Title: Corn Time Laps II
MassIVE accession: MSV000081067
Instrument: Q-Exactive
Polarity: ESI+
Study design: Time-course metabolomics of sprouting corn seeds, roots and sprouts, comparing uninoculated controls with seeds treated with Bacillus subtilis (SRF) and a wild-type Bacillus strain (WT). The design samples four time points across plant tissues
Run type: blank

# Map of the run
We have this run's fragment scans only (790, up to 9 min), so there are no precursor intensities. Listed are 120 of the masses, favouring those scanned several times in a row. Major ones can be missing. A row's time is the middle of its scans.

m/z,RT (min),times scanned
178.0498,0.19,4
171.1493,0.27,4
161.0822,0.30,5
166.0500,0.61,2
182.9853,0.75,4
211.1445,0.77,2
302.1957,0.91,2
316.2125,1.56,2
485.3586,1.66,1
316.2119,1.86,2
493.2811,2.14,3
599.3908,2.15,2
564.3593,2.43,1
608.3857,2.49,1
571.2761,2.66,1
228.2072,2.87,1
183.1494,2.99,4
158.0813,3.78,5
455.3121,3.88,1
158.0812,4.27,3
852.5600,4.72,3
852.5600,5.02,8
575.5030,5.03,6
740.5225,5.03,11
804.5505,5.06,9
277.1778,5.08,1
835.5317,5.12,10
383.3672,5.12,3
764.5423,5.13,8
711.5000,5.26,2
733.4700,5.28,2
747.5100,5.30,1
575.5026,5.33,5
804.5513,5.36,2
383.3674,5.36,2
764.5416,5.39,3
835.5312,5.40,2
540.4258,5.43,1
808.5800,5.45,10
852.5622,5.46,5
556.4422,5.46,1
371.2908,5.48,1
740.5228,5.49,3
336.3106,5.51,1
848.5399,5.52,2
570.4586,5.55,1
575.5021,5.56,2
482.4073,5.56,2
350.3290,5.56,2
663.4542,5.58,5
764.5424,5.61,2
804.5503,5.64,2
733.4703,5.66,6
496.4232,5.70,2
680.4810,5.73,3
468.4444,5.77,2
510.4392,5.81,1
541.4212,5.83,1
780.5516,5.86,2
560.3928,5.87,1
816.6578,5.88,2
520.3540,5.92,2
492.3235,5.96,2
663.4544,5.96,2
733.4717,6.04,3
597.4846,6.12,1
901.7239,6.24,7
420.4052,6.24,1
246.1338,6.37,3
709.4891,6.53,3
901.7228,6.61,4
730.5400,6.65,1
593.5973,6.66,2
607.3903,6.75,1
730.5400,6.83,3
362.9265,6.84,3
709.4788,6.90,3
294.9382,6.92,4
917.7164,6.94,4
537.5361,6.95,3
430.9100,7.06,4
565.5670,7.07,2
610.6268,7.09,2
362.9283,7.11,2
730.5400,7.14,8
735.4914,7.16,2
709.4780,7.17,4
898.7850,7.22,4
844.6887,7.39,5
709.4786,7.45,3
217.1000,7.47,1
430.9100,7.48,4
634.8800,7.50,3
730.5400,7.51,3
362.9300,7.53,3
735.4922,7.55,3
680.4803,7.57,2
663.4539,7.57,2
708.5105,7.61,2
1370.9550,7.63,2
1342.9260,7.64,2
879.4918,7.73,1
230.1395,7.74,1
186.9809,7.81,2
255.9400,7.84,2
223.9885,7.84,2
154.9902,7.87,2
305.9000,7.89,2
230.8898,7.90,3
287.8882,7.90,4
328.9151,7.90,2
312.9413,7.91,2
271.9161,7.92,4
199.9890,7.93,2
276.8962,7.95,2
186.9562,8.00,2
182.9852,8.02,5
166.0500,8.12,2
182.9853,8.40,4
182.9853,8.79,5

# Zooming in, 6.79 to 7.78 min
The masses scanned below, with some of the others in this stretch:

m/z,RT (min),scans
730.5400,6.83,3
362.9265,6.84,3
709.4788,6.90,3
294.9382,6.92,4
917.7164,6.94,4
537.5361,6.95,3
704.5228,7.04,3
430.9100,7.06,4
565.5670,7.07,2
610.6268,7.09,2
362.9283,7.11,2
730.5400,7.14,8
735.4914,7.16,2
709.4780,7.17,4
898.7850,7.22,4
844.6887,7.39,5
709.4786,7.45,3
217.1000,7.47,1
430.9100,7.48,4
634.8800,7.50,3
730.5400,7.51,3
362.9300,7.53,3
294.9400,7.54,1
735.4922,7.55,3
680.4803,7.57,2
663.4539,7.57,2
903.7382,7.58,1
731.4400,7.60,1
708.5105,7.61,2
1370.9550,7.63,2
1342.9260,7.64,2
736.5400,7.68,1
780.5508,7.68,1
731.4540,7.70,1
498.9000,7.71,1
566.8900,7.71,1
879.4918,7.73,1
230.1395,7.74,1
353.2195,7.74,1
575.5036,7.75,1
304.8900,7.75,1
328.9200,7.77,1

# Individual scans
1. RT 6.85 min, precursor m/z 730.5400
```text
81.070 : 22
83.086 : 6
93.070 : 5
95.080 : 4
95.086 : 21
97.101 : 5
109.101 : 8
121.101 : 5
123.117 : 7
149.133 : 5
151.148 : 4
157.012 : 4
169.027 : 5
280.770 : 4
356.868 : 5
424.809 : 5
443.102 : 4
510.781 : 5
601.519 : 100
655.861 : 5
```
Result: Fragments: 601.519 C39H69O4+, 123.117 C9H15+, 109.101 C8H13+, 95.086 C7H11+, 83.086 C6H11+, 81.070 C6H9+. Ion formula C40H77NO8P+; adduct and structure open.

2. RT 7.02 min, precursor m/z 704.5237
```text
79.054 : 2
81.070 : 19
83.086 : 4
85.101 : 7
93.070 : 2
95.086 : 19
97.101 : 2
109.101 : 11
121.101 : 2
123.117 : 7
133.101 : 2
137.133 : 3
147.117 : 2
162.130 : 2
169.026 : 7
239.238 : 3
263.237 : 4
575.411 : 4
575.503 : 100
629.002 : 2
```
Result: Ion formula C38H75NO8P+; adduct and structure open.

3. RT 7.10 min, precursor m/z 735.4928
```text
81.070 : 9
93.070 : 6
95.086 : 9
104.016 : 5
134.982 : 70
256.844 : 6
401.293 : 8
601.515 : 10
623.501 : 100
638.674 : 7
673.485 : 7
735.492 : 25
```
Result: Ion formula C40H73NaO8P+; adduct and structure open. Another ion of the same compound would help confirm this.

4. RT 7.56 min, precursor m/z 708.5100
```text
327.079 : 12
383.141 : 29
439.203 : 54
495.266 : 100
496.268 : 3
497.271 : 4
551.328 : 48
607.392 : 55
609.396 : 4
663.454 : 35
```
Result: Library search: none. Formula candidates: C46H66N3O3+ 0.11. Precursor loses C2H7N to 663.454.

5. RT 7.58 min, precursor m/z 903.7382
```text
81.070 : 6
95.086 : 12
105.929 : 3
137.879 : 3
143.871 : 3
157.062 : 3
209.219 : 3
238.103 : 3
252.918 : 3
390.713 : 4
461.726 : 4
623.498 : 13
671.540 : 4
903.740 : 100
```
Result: Ion C57H100NaO6+, likely [M+Na]+ of C57H100O6; structure open. Likely class: Glycerolipids. A better scan would help confirm this.

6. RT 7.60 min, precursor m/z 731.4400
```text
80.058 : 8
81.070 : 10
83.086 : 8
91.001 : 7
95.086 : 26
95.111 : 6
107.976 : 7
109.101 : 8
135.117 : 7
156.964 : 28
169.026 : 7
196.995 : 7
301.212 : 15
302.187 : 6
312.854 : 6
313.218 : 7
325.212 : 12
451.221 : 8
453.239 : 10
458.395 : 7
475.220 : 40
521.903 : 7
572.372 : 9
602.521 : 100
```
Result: Tentative composition C43H65NaO6P+. Another ion of the same compound would help confirm this.

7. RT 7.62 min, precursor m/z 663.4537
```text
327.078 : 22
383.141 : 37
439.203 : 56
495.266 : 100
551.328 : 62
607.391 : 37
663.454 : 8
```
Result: Level 2: Tris(2,4-di-tert-butylphenyl)phosphate | C42H63O4P | [M+H]+ | CC(C)(C)c1ccc(OP(=O)(Oc2ccc(C(C)(C)C)cc2C(C)(C)C)Oc2ccc(C(C)(C)C)cc2C(C)(C)C)c(C(C)(C)C)c1. Belongs to Organic acids and derivatives / Organic phosphoric acids and derivatives.

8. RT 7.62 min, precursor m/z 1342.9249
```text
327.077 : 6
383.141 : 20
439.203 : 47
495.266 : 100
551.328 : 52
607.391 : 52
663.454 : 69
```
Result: Elutes with scan 7, and together they fit one molecule, C42H63O4P, as [M+H]+ there and [2M+NH4]+ here. That would make the ion C84H130NO8P2+.

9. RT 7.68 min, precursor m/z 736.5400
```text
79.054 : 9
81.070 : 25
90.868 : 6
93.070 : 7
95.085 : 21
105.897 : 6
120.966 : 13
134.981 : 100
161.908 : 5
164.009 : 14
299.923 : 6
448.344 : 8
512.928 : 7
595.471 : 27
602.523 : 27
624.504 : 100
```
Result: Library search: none. No formula scored well. Small ions: 95.085 C7H11+, 93.070 C7H9+, 81.070 C6H9+, 79.054 C6H7+.

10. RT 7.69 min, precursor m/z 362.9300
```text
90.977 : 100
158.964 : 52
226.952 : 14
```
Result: Reads as salt cluster ion.

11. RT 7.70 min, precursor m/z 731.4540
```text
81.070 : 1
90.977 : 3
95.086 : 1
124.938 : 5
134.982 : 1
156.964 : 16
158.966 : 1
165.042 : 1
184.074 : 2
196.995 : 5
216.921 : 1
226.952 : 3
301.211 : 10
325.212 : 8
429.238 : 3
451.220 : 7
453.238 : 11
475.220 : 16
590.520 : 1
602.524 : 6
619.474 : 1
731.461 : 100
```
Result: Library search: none. No formula scored well. Small ions: 95.086 C7H11+, 81.070 C6H9+.

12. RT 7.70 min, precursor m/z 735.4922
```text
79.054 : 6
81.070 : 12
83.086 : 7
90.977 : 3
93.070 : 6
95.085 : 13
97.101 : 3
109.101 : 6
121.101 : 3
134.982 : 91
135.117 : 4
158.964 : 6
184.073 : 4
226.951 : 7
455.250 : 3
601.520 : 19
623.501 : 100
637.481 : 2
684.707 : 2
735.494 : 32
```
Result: Tentative composition C40H73NaO8P+. Another ion of the same compound would help confirm this.

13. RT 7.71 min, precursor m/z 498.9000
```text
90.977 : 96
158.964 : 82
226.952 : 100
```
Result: Reads as salt cluster ion.

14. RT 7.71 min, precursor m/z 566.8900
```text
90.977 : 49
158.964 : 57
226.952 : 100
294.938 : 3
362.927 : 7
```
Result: Reads as salt cluster ion.

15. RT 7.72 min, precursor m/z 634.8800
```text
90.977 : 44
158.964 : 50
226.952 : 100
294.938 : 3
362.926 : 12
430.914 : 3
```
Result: Reads as salt cluster ion.

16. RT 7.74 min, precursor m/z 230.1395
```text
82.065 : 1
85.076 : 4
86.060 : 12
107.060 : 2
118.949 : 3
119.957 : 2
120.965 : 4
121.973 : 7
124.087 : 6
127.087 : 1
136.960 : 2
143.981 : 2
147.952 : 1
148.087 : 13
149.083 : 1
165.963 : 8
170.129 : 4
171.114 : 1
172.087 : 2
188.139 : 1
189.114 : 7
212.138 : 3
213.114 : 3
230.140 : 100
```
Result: Tentative composition C12H16N5+.

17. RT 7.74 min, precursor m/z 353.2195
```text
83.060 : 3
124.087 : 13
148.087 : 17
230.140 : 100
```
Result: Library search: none. No formula scored well. Small ions: 148.087 C8H10N3+, 124.087 C6H10N3+.

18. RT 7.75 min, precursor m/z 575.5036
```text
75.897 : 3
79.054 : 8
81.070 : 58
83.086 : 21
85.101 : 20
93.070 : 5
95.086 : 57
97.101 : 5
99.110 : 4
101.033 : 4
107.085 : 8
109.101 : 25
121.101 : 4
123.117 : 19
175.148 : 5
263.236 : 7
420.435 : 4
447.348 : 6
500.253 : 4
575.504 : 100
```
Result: Ion formula C37H67O4+; adduct and structure open. Likely class: Glycerolipids. A better scan would help confirm this.

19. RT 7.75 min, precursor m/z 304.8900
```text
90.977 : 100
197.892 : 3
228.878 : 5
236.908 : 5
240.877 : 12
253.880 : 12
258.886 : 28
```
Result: Reads as inorganic or metal-containing ion.

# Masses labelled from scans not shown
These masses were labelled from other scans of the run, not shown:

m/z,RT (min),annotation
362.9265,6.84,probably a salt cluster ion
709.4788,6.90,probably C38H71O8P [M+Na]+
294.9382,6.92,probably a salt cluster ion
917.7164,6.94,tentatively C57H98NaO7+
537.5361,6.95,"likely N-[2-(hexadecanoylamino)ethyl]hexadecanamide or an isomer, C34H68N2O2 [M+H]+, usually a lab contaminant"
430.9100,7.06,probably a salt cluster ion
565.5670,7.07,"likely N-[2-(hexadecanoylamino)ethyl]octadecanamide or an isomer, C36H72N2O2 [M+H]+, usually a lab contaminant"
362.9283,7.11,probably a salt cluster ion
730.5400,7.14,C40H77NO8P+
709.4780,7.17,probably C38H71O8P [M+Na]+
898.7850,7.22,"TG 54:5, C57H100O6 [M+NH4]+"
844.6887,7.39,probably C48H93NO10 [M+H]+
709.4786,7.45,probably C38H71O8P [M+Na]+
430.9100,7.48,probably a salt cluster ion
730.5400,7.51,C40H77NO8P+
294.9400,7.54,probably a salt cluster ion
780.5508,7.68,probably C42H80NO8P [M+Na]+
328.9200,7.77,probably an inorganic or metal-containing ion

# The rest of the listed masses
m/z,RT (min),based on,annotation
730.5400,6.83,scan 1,C40H77NO8P+
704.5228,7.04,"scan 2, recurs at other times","C38H75NO8P+ (perhaps background, or a peak's tail)"
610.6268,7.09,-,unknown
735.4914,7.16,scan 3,probably C40H73NaO8P+
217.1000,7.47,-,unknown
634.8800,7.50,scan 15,probably a salt cluster ion
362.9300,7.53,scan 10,probably a salt cluster ion
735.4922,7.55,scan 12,tentatively C40H73NaO8P+
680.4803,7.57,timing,"probably [M+NH4]+ of the molecule that gives 663.4539 (putatively Tris(2,4-di-tert-butylphenyl)phosphate), usually a lab contaminant"
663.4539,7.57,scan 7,"putatively Tris(2,4-di-tert-butylphenyl)phosphate, C42H63O4P [M+H]+, usually a lab contaminant"
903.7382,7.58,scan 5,probably C57H100O6 [M+Na]+
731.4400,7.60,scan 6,tentatively C43H65NaO6P+
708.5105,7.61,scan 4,unknown
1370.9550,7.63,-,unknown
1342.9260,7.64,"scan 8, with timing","probably [2M+NH4]+ of the molecule that gives 663.4539 (putatively Tris(2,4-di-tert-butylphenyl)phosphate), usually a lab contaminant"
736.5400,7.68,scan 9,unknown
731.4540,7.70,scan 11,unknown
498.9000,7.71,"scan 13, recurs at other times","probably a salt cluster ion (perhaps background, or a peak's tail)"
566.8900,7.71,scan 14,probably a salt cluster ion
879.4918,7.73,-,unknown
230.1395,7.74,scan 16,tentatively C12H16N5+
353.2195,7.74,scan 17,unknown
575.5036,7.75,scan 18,probably C37H67O4+
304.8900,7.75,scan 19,probably an inorganic or metal-containing ion

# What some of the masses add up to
- At 7.57 min, 3 masses probably come from one molecule, putatively Tris(2,4-di-tert-butylphenyl)phosphate (C42H63O4P), usually a lab contaminant: 663.4539 [M+H]+, 680.4803 [M+NH4]+ and 1342.9260 [2M+NH4]+.